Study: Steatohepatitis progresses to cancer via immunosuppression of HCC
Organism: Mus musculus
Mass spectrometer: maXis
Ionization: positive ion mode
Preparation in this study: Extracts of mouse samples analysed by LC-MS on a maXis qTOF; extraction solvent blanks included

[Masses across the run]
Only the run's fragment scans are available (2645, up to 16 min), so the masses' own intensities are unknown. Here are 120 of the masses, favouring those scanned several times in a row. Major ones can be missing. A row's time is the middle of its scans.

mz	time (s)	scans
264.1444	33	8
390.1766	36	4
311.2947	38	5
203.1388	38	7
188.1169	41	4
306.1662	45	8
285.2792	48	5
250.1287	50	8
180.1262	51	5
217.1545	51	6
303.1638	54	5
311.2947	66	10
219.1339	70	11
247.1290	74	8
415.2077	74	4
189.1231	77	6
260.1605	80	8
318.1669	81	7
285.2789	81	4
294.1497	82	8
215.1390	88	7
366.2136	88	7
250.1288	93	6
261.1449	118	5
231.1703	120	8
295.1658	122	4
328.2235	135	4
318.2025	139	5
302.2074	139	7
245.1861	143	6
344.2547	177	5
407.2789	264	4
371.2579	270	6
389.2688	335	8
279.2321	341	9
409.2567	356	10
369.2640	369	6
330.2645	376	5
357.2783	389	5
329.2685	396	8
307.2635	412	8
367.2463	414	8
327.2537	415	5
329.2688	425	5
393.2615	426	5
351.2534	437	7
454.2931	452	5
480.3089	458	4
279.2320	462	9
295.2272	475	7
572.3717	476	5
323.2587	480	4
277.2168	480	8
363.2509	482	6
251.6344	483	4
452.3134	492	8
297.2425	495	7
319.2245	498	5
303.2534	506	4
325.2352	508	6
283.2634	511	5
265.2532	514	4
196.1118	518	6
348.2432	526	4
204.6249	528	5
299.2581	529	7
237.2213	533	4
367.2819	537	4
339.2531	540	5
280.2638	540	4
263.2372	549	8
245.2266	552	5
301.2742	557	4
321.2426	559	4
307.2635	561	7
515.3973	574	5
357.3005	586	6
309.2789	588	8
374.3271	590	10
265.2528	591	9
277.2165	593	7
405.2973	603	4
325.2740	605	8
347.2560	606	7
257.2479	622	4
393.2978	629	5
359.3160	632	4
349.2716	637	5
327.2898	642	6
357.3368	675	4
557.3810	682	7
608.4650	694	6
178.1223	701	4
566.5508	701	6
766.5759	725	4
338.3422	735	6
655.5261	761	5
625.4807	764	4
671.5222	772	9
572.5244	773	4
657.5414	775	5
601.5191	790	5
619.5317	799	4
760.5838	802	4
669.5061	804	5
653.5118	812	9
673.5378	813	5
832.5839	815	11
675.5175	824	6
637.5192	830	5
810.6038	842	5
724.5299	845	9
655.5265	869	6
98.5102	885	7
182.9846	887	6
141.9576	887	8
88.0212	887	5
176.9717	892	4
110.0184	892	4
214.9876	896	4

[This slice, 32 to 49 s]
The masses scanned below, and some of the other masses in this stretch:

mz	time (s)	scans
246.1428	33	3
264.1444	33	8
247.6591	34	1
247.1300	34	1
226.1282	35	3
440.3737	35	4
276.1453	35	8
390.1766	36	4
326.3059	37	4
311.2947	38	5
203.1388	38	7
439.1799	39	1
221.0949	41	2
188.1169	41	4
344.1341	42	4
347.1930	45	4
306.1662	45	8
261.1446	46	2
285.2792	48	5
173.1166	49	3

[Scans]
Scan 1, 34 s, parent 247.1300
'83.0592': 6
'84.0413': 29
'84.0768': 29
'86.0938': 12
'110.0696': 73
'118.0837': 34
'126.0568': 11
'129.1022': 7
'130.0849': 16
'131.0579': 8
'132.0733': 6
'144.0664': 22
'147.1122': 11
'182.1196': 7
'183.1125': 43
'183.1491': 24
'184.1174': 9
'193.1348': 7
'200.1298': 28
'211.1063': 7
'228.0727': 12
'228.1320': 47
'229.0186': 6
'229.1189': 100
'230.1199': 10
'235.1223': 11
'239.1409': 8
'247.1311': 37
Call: Ion formula probably C10H19N2O5+. This scan alone may not settle the call.

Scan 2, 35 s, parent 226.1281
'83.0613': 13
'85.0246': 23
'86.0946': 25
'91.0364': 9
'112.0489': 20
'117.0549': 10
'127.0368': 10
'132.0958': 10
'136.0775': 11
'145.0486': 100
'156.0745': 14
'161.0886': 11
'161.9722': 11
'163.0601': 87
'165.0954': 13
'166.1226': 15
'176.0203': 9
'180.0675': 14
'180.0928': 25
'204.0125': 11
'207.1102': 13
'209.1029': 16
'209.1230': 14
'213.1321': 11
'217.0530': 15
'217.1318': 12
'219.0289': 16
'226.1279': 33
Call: [M+NH4]+ of C8H16O6; a weak lead is Eleutheroside C, CCOC1OC(CO)C(O)C(O)C1O or something close to it. Much of the strong signal is not assigned to this ion.

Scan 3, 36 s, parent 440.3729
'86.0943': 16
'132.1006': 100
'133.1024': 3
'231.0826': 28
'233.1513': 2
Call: Ranked ion formulas (unconfirmed): C26H50NO4+, score 0.56. The first would be C26H49NO4 as [M+H]+. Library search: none.

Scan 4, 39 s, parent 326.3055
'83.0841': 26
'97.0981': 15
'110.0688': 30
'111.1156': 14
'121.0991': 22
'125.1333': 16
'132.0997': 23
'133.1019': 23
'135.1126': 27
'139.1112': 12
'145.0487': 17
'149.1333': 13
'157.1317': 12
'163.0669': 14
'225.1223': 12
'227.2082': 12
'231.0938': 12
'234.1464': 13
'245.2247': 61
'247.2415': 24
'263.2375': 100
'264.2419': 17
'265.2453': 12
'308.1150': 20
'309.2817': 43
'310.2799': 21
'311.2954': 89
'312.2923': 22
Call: Composition C20H40NO2+; not identified further.

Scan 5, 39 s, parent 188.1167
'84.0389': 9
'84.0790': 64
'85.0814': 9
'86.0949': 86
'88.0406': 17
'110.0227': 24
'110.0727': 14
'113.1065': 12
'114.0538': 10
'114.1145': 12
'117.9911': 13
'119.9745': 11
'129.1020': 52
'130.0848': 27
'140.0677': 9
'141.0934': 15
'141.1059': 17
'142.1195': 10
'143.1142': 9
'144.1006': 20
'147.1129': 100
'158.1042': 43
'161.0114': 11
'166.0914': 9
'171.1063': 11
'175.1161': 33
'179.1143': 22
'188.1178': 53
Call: Low-mass fragments fit 129.1020 C6H13N2O+, 113.1065 C6H13N2+. No confident formula. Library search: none.

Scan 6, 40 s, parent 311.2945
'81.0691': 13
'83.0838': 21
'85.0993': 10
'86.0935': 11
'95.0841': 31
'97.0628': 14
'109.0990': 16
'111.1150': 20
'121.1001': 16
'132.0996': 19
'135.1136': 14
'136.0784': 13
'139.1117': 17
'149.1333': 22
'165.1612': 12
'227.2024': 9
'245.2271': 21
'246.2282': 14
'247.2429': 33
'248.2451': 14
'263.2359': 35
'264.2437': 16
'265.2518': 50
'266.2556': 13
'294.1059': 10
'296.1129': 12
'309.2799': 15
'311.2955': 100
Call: Mass differences fit C2H6O to 265.2518. Low-mass fragments fit 139.1117 C9H15O+, 81.0691 C6H9+. No confident formula. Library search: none.

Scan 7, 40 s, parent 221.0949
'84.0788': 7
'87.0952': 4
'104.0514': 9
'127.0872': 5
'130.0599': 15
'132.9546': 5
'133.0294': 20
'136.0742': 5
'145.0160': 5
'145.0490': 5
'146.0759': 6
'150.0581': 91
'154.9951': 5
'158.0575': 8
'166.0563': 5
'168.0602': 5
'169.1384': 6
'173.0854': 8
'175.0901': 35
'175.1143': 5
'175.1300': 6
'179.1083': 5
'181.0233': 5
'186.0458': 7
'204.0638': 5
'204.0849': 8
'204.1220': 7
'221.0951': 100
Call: Likely formula C8H16N2O3S ([M+H]+, ion C8H17N2O3S+).
Chance of each structure for C8H16N2O3S [M+H]+: Alanyl-methionine, CSCCC(NC(=O)C(C)N)C(=O)O 0.39; 2-(3-aminopropanoylamino)-4-methylsulfanylbutanoic acid, CSCCC(NC(=O)CCN)C(=O)O 0.07; something else 0.54
Peak assignments: 136.0742 C8H10NO+; 150.0581 C5H12NO2S+ (loss of C3H5NO); 175.0901 C7H15N2OS+ (loss of CH2O2); 221.0951 C8H17N2O3S+ precursor

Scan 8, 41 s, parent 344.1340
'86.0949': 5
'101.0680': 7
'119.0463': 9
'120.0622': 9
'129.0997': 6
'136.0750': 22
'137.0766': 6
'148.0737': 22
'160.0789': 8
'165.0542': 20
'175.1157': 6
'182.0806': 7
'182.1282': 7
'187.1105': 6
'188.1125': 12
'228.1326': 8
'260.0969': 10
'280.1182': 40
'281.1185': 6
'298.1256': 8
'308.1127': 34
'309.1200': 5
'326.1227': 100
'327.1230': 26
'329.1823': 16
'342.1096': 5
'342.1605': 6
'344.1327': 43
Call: Ion formula probably C15H22NO8+.
Chance of each structure for C15H21NO8 [M+H]+: N-(1-deoxy-fructopyranos-1-yl)-tyrosine betaine, O=C(O)C(Cc1ccc(O)cc1)NCC1(O)OCC(O)C(O)C1O 0.10; N-Fructosyl tyrosine, O=C(O)C(Cc1ccc(O)cc1)NCC1(O)OC(CO)C(O)C1O 0.10; O=C(O)C(Cc1ccc(O)cc1)NCC(=O)C(O)C(O)C(O)CO 0.03; something else 0.77
Peak assignments: 136.0750 C8H10NO+; 165.0542 C9H9O3+; 182.0806 C9H12NO3+; 187.1105 C13H15O+; 280.1182 C14H18NO5+ (loss of CH2O2 + H2O); 298.1256 C14H20NO6+ (loss of CH2O2); 308.1127 C15H18NO6+ (loss of 2 H2O); 326.1227 C15H20NO7+ (loss of H2O); 344.1327 C15H22NO8+ precursor

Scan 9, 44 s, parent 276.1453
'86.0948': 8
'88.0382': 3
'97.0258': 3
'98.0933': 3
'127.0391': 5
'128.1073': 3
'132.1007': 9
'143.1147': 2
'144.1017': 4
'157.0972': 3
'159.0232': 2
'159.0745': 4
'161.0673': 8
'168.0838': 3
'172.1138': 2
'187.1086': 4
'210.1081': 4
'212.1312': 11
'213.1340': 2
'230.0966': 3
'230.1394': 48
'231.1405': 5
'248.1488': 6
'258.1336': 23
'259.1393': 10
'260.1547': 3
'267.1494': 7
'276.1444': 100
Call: Ion formula probably C12H22NO6+. This scan alone may not settle the call.

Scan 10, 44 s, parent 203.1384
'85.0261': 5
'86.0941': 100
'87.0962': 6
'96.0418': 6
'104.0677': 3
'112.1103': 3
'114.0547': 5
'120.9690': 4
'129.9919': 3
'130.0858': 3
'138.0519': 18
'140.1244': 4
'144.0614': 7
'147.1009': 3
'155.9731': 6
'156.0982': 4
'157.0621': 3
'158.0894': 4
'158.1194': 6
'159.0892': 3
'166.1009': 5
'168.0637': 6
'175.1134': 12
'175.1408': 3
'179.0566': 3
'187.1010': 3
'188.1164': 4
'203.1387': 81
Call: Ion formula probably C9H19N2O3+. Much of the strong signal is not assigned to this ion.

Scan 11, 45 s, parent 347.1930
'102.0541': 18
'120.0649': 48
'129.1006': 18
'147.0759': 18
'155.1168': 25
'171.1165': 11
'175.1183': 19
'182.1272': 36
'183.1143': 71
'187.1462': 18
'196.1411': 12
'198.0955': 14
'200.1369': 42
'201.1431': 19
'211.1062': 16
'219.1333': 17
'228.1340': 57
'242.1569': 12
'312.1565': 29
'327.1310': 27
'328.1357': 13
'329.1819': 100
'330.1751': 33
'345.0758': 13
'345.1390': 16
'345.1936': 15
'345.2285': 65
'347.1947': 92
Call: Mass differences fit H2O to 329.1819. Low-mass fragments fit 147.0759 C5H11N2O3+, 120.0649 C4H10NO3+, 102.0541 C4H8NO2+. No confident formula. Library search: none.

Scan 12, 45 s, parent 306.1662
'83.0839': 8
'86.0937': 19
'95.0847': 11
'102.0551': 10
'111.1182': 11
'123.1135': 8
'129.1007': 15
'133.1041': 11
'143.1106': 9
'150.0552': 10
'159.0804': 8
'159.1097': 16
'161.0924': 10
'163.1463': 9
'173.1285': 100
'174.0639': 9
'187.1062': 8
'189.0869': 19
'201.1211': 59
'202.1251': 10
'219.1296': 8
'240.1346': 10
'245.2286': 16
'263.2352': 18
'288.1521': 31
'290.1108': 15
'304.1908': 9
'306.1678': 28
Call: Ion formula probably C12H24N3O6+.

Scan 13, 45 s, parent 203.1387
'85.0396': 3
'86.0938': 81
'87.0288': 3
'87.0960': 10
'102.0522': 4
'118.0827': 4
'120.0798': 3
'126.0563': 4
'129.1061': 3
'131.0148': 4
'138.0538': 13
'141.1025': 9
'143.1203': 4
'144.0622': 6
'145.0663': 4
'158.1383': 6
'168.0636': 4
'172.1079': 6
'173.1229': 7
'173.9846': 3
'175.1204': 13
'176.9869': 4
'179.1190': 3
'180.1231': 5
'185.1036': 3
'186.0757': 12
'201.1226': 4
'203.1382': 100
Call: Likely formula C9H18N2O3 ([M+H]+, ion C9H19N2O3+).

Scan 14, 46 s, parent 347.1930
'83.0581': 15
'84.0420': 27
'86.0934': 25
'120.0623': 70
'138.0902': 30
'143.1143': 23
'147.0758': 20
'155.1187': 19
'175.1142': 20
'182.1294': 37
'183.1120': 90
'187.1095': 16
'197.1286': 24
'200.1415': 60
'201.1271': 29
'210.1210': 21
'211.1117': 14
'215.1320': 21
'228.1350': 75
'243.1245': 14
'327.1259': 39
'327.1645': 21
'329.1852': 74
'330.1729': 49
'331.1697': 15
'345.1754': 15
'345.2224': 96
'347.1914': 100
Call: Ion formula probably C14H27N4O6+. This scan alone may not settle the call.

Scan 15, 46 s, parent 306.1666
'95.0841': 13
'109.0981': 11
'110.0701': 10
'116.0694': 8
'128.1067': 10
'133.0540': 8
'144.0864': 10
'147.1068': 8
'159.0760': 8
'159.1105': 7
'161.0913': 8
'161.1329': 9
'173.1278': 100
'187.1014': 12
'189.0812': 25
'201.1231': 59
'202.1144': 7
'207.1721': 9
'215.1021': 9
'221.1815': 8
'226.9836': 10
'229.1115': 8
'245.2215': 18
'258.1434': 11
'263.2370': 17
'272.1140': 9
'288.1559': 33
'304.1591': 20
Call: Ion formula probably C12H24N3O6+. This scan alone may not settle the call.
Chance of each structure for C12H23N3O6 [M+H]+: Thr-Val-Ser, CC(C)C(NC(=O)C(N)C(C)O)C(=O)NC(CO)C(=O)O 0.09; Ser-Leu-Ser, CC(C)CC(NC(=O)C(N)CO)C(=O)NC(CO)C(=O)O 0.07; Ser-Ile-Ser, CCC(C)C(NC(=O)C(N)CO)C(=O)NC(CO)C(=O)O 0.05; Ser-Thr-Val, CC(C)C(NC(=O)C(NC(=O)C(N)CO)C(C)O)C(=O)O 0.04; something else 0.75
Peak assignments: 95.0841 C7H11+; 110.0701 C5H8N3+; 116.0694 C5H10NO2+; 128.1067 C7H14NO+; 159.0760 C6H11N2O3+; 161.0913 C6H13N2O3+; 173.1278 C8H17N2O2+; 201.1231 C9H17N2O3+; 215.1021 C9H15N2O4+ (loss of C3H9NO2); 258.1434 C11H20N3O4+ (loss of CH4O2)

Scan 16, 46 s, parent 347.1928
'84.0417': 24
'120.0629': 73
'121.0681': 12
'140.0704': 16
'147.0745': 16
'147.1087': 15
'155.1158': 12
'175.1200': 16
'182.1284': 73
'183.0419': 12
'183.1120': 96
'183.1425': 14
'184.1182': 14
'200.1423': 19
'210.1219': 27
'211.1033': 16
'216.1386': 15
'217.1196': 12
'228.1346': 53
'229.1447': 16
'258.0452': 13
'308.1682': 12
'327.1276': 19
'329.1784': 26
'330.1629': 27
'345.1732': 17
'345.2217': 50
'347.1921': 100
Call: Ion formula probably C14H27N4O6+.
Chance of each structure for C14H26N4O6 [M+H]+: Gln-Val-Thr, CC(C)C(NC(=O)C(N)CCC(N)=O)C(=O)NC(C(=O)O)C(C)O 0.12; CC(C)C(NC(=O)C(CCN)NC=O)C(=O)NC(C(=O)O)C(C)O (in silico) 0.05; something else 0.83
Peak assignments: 140.0704 C7H10NO2+; 182.1284 C9H16N3O+; 183.1120 C9H15N2O2+; 210.1219 C10H16N3O2+; 211.1033 C5H15N4O5+; 217.1196 C12H15N3O+•; 229.1447 C13H17N4+; 330.1629 C14H24N3O6+ (loss of NH3); 347.1921 C14H27N4O6+ precursor

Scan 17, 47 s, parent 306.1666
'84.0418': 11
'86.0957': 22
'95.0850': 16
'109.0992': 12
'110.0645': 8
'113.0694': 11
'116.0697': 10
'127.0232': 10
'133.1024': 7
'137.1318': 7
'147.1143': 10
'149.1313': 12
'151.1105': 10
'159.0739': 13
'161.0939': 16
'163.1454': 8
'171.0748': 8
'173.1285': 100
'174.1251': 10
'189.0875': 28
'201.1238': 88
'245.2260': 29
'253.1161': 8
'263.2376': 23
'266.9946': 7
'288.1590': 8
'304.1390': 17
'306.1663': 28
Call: Ion formula probably C12H24N3O6+. This scan alone may not settle the call.

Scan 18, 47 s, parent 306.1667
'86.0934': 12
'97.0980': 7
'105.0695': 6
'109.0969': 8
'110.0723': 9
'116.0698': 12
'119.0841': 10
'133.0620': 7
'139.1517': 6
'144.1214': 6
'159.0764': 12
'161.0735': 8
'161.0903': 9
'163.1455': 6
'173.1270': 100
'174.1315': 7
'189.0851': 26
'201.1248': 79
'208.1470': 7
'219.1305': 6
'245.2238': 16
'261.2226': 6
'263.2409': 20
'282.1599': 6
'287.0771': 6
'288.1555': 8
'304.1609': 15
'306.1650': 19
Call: Ion formula probably C12H24N3O6+. This scan alone may not settle the call.

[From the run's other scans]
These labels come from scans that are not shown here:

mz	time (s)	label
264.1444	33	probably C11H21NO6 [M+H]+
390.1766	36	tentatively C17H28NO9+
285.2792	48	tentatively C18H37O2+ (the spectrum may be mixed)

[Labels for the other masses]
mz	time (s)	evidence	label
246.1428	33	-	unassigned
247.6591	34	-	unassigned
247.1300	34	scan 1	tentatively C10H19N2O5+
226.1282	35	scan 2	tentatively Eleutheroside C or an isomer, C8H16O6 [M+NH4]+ (the spectrum may be mixed)
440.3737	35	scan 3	unassigned
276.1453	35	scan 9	tentatively C12H22NO6+
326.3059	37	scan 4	probably C20H40NO2+
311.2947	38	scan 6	unassigned
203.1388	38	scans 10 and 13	probably C9H18N2O3 [M+H]+
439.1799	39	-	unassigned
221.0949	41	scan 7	probably C8H16N2O3S [M+H]+
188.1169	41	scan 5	unassigned
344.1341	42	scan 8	tentatively C15H22NO8+
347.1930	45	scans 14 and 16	tentatively C14H27N4O6+
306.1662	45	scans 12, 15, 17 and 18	tentatively C12H24N3O6+
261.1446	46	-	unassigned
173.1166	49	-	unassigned